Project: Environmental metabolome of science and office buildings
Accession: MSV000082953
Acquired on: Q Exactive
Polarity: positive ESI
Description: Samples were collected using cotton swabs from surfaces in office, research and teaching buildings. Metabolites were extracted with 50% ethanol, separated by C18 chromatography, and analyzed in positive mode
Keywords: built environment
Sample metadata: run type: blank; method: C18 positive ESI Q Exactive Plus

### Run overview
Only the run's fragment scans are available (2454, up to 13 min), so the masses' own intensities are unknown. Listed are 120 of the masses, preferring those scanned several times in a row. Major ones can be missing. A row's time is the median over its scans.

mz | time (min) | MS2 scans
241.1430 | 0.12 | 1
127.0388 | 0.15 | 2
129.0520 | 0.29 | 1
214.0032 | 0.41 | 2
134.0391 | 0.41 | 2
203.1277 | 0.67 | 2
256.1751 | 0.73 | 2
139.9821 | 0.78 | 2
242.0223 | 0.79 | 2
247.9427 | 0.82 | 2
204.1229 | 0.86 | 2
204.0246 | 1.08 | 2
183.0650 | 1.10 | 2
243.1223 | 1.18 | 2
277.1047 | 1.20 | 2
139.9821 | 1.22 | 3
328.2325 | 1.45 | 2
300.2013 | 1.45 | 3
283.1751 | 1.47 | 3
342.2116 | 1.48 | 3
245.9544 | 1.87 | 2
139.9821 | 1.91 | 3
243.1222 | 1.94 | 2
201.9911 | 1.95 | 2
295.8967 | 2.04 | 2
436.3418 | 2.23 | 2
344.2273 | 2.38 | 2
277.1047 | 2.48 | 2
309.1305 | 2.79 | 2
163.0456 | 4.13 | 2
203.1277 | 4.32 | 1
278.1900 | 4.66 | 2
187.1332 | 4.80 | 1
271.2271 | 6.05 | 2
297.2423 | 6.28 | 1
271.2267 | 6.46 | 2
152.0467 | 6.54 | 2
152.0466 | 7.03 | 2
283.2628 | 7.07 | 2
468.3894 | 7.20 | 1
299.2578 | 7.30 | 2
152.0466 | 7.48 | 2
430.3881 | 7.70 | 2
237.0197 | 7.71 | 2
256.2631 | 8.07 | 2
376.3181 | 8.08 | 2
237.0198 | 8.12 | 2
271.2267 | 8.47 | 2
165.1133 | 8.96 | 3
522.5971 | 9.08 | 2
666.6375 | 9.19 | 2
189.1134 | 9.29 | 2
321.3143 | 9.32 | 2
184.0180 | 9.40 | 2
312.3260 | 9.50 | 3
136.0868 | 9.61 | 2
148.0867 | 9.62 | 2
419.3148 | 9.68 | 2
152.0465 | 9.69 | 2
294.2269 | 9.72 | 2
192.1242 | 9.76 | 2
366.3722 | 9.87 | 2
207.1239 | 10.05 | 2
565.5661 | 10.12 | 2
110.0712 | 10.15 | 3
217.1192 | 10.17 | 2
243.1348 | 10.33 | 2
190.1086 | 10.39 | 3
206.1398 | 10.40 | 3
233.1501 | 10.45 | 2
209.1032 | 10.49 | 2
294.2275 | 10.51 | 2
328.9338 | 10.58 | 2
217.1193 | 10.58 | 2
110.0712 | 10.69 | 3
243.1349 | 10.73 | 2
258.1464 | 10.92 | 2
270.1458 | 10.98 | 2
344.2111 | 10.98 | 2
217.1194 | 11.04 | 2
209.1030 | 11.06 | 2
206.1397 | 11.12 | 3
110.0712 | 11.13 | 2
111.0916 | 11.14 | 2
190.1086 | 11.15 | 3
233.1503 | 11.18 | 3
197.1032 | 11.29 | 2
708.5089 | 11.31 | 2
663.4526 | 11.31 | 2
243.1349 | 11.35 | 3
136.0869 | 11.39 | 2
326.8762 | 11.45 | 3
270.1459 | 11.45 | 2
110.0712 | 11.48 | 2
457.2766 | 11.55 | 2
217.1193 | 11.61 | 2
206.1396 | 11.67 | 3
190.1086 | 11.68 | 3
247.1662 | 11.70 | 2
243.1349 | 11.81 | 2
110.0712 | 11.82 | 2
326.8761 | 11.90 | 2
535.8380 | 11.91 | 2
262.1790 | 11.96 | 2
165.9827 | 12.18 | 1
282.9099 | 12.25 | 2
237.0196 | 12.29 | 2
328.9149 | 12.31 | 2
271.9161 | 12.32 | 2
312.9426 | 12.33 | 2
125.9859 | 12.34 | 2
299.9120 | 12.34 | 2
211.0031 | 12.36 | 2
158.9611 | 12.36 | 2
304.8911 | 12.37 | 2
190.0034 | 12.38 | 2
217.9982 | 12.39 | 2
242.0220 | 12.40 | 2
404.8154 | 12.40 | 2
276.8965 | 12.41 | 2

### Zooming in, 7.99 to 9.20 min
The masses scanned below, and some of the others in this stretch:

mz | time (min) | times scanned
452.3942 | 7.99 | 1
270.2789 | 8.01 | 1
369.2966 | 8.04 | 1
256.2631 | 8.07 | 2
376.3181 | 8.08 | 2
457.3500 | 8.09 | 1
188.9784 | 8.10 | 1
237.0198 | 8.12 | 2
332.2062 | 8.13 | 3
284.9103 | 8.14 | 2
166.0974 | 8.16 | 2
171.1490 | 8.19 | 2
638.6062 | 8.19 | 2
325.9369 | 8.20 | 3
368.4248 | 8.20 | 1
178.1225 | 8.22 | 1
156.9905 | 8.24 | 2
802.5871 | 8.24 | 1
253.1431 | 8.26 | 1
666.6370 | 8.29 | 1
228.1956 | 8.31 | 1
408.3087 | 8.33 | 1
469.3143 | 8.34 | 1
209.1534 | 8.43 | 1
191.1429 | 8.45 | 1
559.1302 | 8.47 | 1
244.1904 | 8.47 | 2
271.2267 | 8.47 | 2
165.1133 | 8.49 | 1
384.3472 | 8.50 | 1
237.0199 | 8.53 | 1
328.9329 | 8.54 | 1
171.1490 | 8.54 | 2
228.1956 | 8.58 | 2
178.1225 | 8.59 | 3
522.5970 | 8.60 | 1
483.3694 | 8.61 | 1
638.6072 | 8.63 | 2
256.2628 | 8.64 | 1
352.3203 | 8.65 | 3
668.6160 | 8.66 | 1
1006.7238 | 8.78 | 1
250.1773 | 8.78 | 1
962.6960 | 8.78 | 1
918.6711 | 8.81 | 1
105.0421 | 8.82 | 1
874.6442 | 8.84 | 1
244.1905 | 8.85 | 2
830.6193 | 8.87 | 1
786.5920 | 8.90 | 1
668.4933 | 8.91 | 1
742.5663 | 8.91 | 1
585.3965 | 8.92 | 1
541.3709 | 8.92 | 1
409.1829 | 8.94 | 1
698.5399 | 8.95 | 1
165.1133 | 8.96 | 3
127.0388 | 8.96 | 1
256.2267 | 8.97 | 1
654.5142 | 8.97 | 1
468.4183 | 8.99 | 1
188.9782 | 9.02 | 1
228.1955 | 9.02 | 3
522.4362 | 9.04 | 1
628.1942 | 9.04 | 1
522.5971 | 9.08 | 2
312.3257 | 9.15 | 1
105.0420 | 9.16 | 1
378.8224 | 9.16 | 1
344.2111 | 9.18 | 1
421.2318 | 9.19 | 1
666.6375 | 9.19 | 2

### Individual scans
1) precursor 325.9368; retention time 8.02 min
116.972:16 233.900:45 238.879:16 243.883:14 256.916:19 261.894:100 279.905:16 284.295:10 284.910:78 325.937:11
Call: Likely inorganic or metal-containing ion.

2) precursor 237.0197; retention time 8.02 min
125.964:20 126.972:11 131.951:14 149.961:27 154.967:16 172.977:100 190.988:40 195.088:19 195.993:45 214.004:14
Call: Likely inorganic or metal-containing ion.

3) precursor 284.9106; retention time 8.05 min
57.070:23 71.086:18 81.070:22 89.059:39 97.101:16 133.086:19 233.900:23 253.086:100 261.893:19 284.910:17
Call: Likely inorganic or metal-containing ion. This scan alone may not settle the call.

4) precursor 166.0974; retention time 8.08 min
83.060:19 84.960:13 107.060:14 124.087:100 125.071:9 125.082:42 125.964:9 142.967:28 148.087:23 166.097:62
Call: C8H12N3O+; most likely C8H11N3O as [M+H]+. No structure assigned.
Annotated peaks: 166.097 precursor; 148.087 C8H10N3+; 125.071 C6H9N2O+; 124.087 C6H10N3+; 107.060 C6H7N2+; 83.060 C4H7N2+

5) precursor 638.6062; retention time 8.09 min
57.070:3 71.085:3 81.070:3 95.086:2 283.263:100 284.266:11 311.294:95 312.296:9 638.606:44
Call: Ion formula C40H80NO4+; adduct and structure open.
Annotated peaks: 638.606 precursor; 311.294 C20H39O2+; 283.263 C18H35O2+

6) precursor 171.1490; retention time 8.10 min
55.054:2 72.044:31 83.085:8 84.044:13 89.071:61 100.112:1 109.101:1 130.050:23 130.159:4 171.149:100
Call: C9H19N2O+; most likely C9H18N2O as [M+H]+. No structure assigned.
Possible structures for C9H18N2O [M+H]+ (probability): 3-Cyclohexyl-1,1-dimethylurea, CN(C)C(=O)NC1CCCCC1 0.14; other 0.86
Annotated peaks: 171.149 precursor; 89.071 C3H9N2O+; 84.044 C4H6NO+; 83.085 C6H11+; 72.044 C3H6NO+

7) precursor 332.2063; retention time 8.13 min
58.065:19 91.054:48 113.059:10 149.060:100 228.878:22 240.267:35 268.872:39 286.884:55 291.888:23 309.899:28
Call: Tentative composition C16H30NO6+. The call may need more than this one scan.

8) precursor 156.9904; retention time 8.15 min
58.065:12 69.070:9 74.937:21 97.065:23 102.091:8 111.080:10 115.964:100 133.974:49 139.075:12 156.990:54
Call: Not annotated.

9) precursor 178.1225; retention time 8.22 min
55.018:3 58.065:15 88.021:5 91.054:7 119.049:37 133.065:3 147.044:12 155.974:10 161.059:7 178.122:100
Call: Ion formula C11H16NO+; adduct and structure open.
Possible structures for C11H16NO [M]+ (probability): trimethyl(phenacyl)azanium, C[N+](C)(C)CC(=O)c1ccccc1 0.29; (2-formylphenyl)methyl-trimethylazanium, C[N+](C)(C)Cc1ccccc1C=O 0.06; other 0.65
Annotated peaks: 178.122 precursor; 133.065 C9H9O+; 119.049 C8H7O+; 91.054 C7H7+; 58.065 C3H8N+; 55.018 C3H3O+

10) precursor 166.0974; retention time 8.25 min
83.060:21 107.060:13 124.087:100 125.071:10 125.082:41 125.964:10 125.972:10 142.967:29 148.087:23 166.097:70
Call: C8H12N3O+; most likely C8H11N3O as [M+H]+. No structure assigned.
Annotated peaks: 166.097 precursor; 148.087 C8H10N3+; 125.071 C6H9N2O+; 124.087 C6H10N3+; 107.060 C6H7N2+; 83.060 C4H7N2+

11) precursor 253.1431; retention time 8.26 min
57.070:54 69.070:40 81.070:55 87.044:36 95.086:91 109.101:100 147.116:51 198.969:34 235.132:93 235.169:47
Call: C14H21O4+; most likely C14H20O4 as [M+H]+. No structure assigned.
Annotated peaks: 235.132 C14H19O3+; 147.116 C11H15+; 109.101 C8H13+; 95.086 C7H11+; 87.044 C4H7O2+; 81.070 C6H9+; 69.070 C5H9+; 57.070 C4H9+

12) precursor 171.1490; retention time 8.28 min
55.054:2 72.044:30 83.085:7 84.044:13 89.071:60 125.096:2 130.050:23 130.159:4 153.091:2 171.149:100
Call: C9H19N2O+; most likely C9H18N2O as [M+H]+. No structure assigned.
Possible structures for C9H18N2O [M+H]+ (probability): 3-Cyclohexyl-1,1-dimethylurea, CN(C)C(=O)NC1CCCCC1 0.14; other 0.86
Annotated peaks: 171.149 precursor; 89.071 C3H9N2O+; 84.044 C4H6NO+; 83.085 C6H11+; 72.044 C3H6NO+

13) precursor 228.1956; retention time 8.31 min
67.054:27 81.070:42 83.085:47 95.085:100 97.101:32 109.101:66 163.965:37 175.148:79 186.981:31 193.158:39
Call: Ion formula C13H26NO2+; adduct and structure open. Likely class: Fatty Acyls.
Annotated peaks: 193.158 C13H21O+; 175.148 C13H19+; 109.101 C8H13+; 97.101 C7H13+; 95.085 C7H11+; 83.085 C6H11+; 81.070 C6H9+; 67.054 C5H7+

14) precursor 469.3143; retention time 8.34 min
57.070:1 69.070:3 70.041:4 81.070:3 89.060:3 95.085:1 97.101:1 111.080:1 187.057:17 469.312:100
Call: Small ions: 111.080 C7H11O+, 97.101 C7H13+, 95.085 C7H11+, 89.060 C4H9O2+, 81.070 C6H9+, 69.070 C5H9+, 57.070 C4H9+.

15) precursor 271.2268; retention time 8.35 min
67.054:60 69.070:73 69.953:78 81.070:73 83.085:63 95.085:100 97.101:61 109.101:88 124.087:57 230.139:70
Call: Ion formula C16H31O3+; adduct and structure open.
Annotated peaks: 109.101 C8H13+; 97.101 C7H13+; 95.085 C7H11+; 83.085 C6H11+; 81.070 C6H9+; 69.070 C5H9+; 67.054 C5H7+

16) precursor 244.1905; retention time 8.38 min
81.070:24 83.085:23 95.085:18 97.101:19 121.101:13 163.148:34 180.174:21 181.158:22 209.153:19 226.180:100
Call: Ion formula C13H26NO3+; adduct and structure open. Likely class: Fatty Acyls.
Annotated peaks: 226.180 C13H24NO2+; 209.153 C13H21O2+; 181.158 C12H21O+; 180.174 C12H22N+; 163.148 C12H19+; 121.101 C9H13+; 97.101 C7H13+; 95.085 C7H11+; 83.085 C6H11+; 81.070 C6H9+

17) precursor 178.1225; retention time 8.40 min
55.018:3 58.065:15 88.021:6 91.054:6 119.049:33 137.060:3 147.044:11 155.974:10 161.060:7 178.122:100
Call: Ion formula C11H16NO+; adduct and structure open.
Possible structures for C11H16NO [M]+ (probability): trimethyl(phenacyl)azanium, C[N+](C)(C)CC(=O)c1ccccc1 0.29; (2-formylphenyl)methyl-trimethylazanium, C[N+](C)(C)Cc1ccccc1C=O 0.06; other 0.65
Annotated peaks: 178.122 precursor; 119.049 C8H7O+; 91.054 C7H7+; 58.065 C3H8N+; 55.018 C3H3O+

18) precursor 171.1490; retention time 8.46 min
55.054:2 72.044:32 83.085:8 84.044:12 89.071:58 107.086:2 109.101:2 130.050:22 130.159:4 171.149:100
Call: C9H19N2O+; most likely C9H18N2O as [M+H]+. No structure assigned.
Possible structures for C9H18N2O [M+H]+ (probability): 3-Cyclohexyl-1,1-dimethylurea, CN(C)C(=O)NC1CCCCC1 0.14; other 0.86
Annotated peaks: 171.149 precursor; 89.071 C3H9N2O+; 84.044 C4H6NO+; 83.085 C6H11+; 72.044 C3H6NO+

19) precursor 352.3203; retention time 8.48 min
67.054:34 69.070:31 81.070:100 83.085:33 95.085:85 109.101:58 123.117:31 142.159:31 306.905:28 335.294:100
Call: Ion formula C22H42NO2+; adduct and structure open.
Annotated peaks: 335.294 C22H39O2+; 123.117 C9H15+; 109.101 C8H13+; 95.085 C7H11+; 83.085 C6H11+; 81.070 C6H9+; 69.070 C5H9+; 67.054 C5H7+

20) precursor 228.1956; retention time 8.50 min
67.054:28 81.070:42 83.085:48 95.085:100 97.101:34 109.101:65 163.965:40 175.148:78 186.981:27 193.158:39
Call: Ion formula C13H26NO2+; adduct and structure open. Likely class: Fatty Acyls.
Annotated peaks: 193.158 C13H21O+; 175.148 C13H19+; 109.101 C8H13+; 97.101 C7H13+; 95.085 C7H11+; 83.085 C6H11+; 81.070 C6H9+; 67.054 C5H7+

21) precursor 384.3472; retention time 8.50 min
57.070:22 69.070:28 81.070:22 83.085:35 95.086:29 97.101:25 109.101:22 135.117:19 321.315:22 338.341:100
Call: C23H46NO3+; most likely C23H45NO3 as [M+H]+. No structure assigned.
Annotated peaks: 338.341 C22H44NO+; 321.315 C22H41O+; 135.117 C10H15+; 109.101 C8H13+; 97.101 C7H13+; 95.086 C7H11+; 83.085 C6H11+; 81.070 C6H9+; 69.070 C5H9+; 57.070 C4H9+

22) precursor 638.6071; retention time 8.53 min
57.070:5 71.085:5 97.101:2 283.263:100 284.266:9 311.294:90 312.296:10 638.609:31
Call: Ion formula C40H80NO4+; adduct and structure open.
Annotated peaks: 638.609 precursor; 311.294 C20H39O2+; 283.263 C18H35O2+; 71.085 C5H11+; 57.070 C4H9+

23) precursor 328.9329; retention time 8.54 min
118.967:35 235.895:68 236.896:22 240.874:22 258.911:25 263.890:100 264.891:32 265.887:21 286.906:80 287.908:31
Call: Likely inorganic or metal-containing ion.

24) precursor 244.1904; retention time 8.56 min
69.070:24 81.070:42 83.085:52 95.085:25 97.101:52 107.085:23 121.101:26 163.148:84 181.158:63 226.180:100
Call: Ion formula C13H26NO3+; adduct and structure open. Likely class: Fatty Acyls.
Annotated peaks: 226.180 C13H24NO2+; 181.158 C12H21O+; 163.148 C12H19+; 121.101 C9H13+; 107.085 C8H11+; 97.101 C7H13+; 95.085 C7H11+; 83.085 C6H11+; 81.070 C6H9+; 69.070 C5H9+

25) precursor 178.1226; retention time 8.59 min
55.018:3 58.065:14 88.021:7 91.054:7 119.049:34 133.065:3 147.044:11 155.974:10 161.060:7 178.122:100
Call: Ion formula C11H16NO+; adduct and structure open.
Possible structures for C11H16NO [M]+ (probability): trimethyl(phenacyl)azanium, C[N+](C)(C)CC(=O)c1ccccc1 0.29; (2-formylphenyl)methyl-trimethylazanium, C[N+](C)(C)Cc1ccccc1C=O 0.06; other 0.65
Annotated peaks: 178.122 precursor; 133.065 C9H9O+; 119.049 C8H7O+; 91.054 C7H7+; 58.065 C3H8N+; 55.018 C3H3O+

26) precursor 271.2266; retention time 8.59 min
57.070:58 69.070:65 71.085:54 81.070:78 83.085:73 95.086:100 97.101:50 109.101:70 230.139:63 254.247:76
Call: Ion formula C16H31O3+; adduct and structure open.
Annotated peaks: 109.101 C8H13+; 97.101 C7H13+; 95.086 C7H11+; 83.085 C6H11+; 81.070 C6H9+; 71.085 C5H11+; 69.070 C5H9+; 57.070 C4H9+

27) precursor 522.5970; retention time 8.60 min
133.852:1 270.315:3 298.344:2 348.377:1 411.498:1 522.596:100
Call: Ion formula C36H76N+; adduct and structure open.

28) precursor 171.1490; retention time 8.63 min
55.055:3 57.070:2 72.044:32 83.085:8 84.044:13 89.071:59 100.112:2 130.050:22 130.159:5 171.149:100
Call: C9H19N2O+; most likely C9H18N2O as [M+H]+. No structure assigned.
Possible structures for C9H18N2O [M+H]+ (probability): 3-Cyclohexyl-1,1-dimethylurea, CN(C)C(=O)NC1CCCCC1 0.14; other 0.86
Annotated peaks: 171.149 precursor; 89.071 C3H9N2O+; 84.044 C4H6NO+; 83.085 C6H11+; 72.044 C3H6NO+; 55.055 C4H7+

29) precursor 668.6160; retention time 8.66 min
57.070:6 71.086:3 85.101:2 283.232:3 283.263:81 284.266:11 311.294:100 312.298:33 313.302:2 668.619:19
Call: Tentative composition C41H82NO5+.
Annotated peaks: 668.619 precursor; 311.294 C20H39O2+; 283.263 C18H35O2+; 57.070 C4H9+

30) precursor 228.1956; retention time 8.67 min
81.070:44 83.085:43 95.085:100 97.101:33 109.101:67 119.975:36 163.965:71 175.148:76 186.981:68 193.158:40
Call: Ion formula C13H26NO2+; adduct and structure open.
Annotated peaks: 193.158 C13H21O+; 175.148 C13H19+; 109.101 C8H13+; 97.101 C7H13+; 95.085 C7H11+; 83.085 C6H11+; 81.070 C6H9+

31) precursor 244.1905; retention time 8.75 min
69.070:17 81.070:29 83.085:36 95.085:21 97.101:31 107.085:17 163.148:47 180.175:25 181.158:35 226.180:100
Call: C13H26NO3+; most likely C13H25NO3 as [M+H]+. No structure assigned. Likely class: Fatty Acyls.
Possible structures for C13H25NO3 [M+H]+ (probability): 13-amino-13-oxotridecanoic acid, NC(=O)CCCCCCCCCCCC(=O)O (in silico) 0.21; other 0.79
Annotated peaks: 226.180 C13H24NO2+; 181.158 C12H21O+; 180.175 C12H22N+; 163.148 C12H19+; 107.085 C8H11+; 97.101 C7H13+; 95.085 C7H11+; 83.085 C6H11+; 81.070 C6H9+; 69.070 C5H9+

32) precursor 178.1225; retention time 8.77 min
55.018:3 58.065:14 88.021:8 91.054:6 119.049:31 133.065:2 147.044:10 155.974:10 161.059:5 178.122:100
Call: Ion formula C11H16NO+; adduct and structure open.
Possible structures for C11H16NO [M]+ (probability): trimethyl(phenacyl)azanium, C[N+](C)(C)CC(=O)c1ccccc1 0.29; (2-formylphenyl)methyl-trimethylazanium, C[N+](C)(C)Cc1ccccc1C=O 0.06; other 0.65
Annotated peaks: 178.122 precursor; 133.065 C9H9O+; 119.049 C8H7O+; 91.054 C7H7+; 58.065 C3H8N+; 55.018 C3H3O+

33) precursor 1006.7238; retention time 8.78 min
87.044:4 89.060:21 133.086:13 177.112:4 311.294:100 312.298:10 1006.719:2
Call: C50H104NO18+; most likely C50H100O18 as [M+NH4]+. No structure assigned.
Possible structures for C50H100O18 [M+NH4]+ (probability): CCCCCCCCCCCCCCCCCC(=O)OCCOCCOCCOCCOCCOCCOCCOCCOCCOCCOCCOCCOCCOCCOCCOCCO (in silico) 0.21; other 0.79
Annotated peaks: 1006.719 precursor; 311.294 C20H39O2+; 133.086 C6H13O3+; 89.060 C4H9O2+; 87.044 C4H7O2+

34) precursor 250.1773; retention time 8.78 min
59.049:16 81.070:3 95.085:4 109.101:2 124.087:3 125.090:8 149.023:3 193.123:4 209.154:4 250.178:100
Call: Ion formula C13H25NNaO2+; adduct and structure open. This ion alone may not settle the call.
Annotated peaks: 250.178 precursor; 209.154 C13H21O2+; 109.101 C8H13+; 95.085 C7H11+; 81.070 C6H9+; 59.049 C3H7O+

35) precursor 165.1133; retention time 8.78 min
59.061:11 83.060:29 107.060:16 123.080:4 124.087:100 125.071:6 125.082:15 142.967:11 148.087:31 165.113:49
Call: Ion formula C8H13N4+; adduct and structure open.
Annotated peaks: 165.113 precursor; 148.087 C8H10N3+; 125.082 C5H9N4+; 124.087 C6H10N3+; 107.060 C6H7N2+; 83.060 C4H7N2+; 59.061 C2H7N2+

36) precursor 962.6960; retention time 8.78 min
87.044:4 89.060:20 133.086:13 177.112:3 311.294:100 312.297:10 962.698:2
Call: C48H100NO17+; most likely C48H96O17 as [M+NH4]+. No structure assigned.
Possible structures for C48H96O17 [M+NH4]+ (probability): CCCCCCCCCCCCCCCCCC(=O)OCCOCCOCCOCCOCCOCCOCCOCCOCCOCCOCCOCCOCCOCCOCCO (in silico) 0.20; other 0.80
Annotated peaks: 962.698 precursor; 311.294 C20H39O2+; 133.086 C6H13O3+; 89.060 C4H9O2+; 87.044 C4H7O2+

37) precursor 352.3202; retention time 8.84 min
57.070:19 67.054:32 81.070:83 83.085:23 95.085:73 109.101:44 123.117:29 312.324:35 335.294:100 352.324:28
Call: C22H42NO2+; most likely C22H38O2 as [M+NH4]+. No structure assigned. Likely class: Fatty Acyls.
Annotated peaks: 352.324 precursor; 335.294 C22H39O2+; 123.117 C9H15+; 109.101 C8H13+; 95.085 C7H11+; 83.085 C6H11+; 81.070 C6H9+; 67.054 C5H7+; 57.070 C4H9+

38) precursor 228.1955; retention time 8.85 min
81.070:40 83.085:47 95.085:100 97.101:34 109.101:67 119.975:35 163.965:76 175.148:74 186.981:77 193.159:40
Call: Ion formula C13H26NO2+; adduct and structure open.
Annotated peaks: 193.159 C13H21O+; 175.148 C13H19+; 109.101 C8H13+; 97.101 C7H13+; 95.085 C7H11+; 83.085 C6H11+; 81.070 C6H9+

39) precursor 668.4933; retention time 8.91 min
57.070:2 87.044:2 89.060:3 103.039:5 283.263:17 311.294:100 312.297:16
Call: Likely CCCCCCCCCCCCCCCCCC(=O)OCCOCCOCCOCCOCCOCCOCCOCC(=O)O or a close isomer (C34H66O11, [M+NH4]+). Likely class: Carboxylic acids and derivatives.
Annotated peaks: 311.294 C20H39O2+; 283.263 C18H35O2+; 103.039 C4H7O3+

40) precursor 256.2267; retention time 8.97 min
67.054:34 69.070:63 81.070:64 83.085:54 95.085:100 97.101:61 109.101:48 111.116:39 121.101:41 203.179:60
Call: Ion formula C15H30NO2+; adduct and structure open.
Annotated peaks: 203.179 C15H23+; 121.101 C9H13+; 111.116 C8H15+; 109.101 C8H13+; 97.101 C7H13+; 95.085 C7H11+; 83.085 C6H11+; 81.070 C6H9+; 69.070 C5H9+; 67.054 C5H7+

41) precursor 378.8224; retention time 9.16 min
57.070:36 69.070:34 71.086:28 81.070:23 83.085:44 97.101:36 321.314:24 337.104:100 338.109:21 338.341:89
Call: Small ions: 97.101 C7H13+, 83.085 C6H11+, 81.070 C6H9+, 71.086 C5H11+, 69.070 C5H9+, 57.070 C4H9+.

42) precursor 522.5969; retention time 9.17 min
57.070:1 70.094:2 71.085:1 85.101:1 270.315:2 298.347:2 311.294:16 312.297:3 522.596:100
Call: Tentative composition C36H76N+.

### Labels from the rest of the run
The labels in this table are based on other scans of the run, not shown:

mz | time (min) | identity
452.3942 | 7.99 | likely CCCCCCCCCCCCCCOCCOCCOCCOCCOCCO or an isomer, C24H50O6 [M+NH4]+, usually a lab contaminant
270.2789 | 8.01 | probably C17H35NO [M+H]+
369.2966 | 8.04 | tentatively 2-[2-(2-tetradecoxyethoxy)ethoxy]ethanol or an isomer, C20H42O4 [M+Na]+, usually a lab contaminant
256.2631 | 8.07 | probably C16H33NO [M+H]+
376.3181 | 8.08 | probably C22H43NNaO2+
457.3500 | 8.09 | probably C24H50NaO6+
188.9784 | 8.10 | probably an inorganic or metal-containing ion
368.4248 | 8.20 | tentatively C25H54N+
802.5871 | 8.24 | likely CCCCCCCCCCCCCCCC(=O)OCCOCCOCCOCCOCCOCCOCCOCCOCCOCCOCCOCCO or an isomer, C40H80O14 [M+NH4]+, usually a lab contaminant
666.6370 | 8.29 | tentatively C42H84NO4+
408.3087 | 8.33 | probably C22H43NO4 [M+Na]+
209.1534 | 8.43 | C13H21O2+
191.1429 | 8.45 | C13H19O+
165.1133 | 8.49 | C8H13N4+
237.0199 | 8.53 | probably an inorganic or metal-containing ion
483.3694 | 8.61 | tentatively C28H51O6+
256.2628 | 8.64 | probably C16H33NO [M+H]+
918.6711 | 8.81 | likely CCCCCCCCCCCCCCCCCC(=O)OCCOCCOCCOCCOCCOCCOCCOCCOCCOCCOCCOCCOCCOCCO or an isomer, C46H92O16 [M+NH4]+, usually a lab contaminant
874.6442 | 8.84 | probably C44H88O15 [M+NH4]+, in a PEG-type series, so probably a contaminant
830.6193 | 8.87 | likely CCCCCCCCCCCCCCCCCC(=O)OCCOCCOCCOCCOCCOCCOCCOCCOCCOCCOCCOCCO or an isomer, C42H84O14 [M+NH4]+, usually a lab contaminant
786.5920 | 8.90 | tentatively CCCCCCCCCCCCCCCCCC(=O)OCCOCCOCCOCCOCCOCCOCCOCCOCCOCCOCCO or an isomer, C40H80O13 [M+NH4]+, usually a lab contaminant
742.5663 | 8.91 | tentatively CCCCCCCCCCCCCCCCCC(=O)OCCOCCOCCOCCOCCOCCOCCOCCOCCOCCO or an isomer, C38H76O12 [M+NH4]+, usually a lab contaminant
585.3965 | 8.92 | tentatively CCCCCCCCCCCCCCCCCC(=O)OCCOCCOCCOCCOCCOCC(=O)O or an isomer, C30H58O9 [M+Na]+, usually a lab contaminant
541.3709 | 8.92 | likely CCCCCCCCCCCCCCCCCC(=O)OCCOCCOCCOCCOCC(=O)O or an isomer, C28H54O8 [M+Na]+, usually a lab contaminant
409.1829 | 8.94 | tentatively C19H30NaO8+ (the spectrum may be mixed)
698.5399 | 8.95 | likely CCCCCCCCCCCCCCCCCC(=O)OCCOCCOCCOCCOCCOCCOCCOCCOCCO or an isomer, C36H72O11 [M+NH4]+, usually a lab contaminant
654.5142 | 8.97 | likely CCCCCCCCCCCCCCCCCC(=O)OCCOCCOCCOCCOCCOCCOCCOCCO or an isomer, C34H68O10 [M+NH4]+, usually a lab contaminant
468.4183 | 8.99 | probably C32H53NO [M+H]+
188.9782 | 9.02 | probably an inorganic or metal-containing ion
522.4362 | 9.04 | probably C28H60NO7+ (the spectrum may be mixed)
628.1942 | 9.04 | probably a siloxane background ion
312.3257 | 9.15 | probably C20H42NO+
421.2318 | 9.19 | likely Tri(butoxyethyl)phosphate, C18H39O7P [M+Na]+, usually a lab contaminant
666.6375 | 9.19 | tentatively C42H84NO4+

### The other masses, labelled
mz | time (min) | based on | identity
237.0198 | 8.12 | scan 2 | probably an inorganic or metal-containing ion
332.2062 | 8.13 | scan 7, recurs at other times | tentatively C16H30NO6+ (perhaps background, or a peak's tail)
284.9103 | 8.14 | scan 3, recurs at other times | probably an inorganic or metal-containing ion (perhaps background, or a peak's tail)
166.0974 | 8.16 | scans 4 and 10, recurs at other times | probably C8H11N3O [M+H]+ (perhaps background, or a peak's tail)
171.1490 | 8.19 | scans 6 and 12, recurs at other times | probably C9H18N2O [M+H]+ (perhaps background, or a peak's tail)
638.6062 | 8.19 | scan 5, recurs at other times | C40H80NO4+ (perhaps background, or a peak's tail)
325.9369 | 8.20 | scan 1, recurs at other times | probably an inorganic or metal-containing ion (perhaps background, or a peak's tail)
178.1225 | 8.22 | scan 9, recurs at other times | C11H16NO+ (perhaps background, or a peak's tail)
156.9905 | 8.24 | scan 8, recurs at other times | unknown (perhaps background, or a peak's tail)
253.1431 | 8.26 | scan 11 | probably C14H20O4 [M+H]+
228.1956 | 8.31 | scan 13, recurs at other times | C13H26NO2+ (perhaps background, or a peak's tail)
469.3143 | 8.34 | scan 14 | unknown
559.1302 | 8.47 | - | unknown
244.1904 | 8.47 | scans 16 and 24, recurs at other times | C13H26NO3+ (perhaps background, or a peak's tail)
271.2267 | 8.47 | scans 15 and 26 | C16H31O3+
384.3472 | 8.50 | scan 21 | probably C23H45NO3 [M+H]+
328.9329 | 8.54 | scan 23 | probably an inorganic or metal-containing ion
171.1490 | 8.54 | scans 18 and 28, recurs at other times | probably C9H18N2O [M+H]+ (perhaps background, or a peak's tail)
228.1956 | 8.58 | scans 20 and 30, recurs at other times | C13H26NO2+ (perhaps background, or a peak's tail)
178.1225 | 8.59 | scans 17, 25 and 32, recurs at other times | C11H16NO+ (perhaps background, or a peak's tail)
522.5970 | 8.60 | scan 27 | probably C36H76N+
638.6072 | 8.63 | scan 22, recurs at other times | C40H80NO4+ (perhaps background, or a peak's tail)
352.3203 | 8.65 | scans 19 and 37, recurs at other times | probably C22H38O2 [M+NH4]+ (perhaps background, or a peak's tail)
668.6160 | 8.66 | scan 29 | tentatively C41H82NO5+
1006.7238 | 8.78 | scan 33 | probably C50H100O18 [M+NH4]+, in a PEG-type series, so probably a contaminant
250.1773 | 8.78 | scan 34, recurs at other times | probably C13H25NNaO2+ (perhaps background, or a peak's tail)
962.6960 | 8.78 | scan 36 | probably C48H96O17 [M+NH4]+, in a PEG-type series, so probably a contaminant
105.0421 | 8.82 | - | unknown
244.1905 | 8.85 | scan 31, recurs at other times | probably C13H25NO3 [M+H]+ (perhaps background, or a peak's tail)
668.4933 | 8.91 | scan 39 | likely CCCCCCCCCCCCCCCCCC(=O)OCCOCCOCCOCCOCCOCCOCCOCC(=O)O or an isomer, C34H66O11 [M+NH4]+, usually a lab contaminant
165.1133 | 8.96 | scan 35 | C8H13N4+
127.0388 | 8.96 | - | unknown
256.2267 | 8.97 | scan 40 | C15H30NO2+
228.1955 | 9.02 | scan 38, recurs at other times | C13H26NO2+ (perhaps background, or a peak's tail)
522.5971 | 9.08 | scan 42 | tentatively C36H76N+
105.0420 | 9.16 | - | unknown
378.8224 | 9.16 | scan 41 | unknown
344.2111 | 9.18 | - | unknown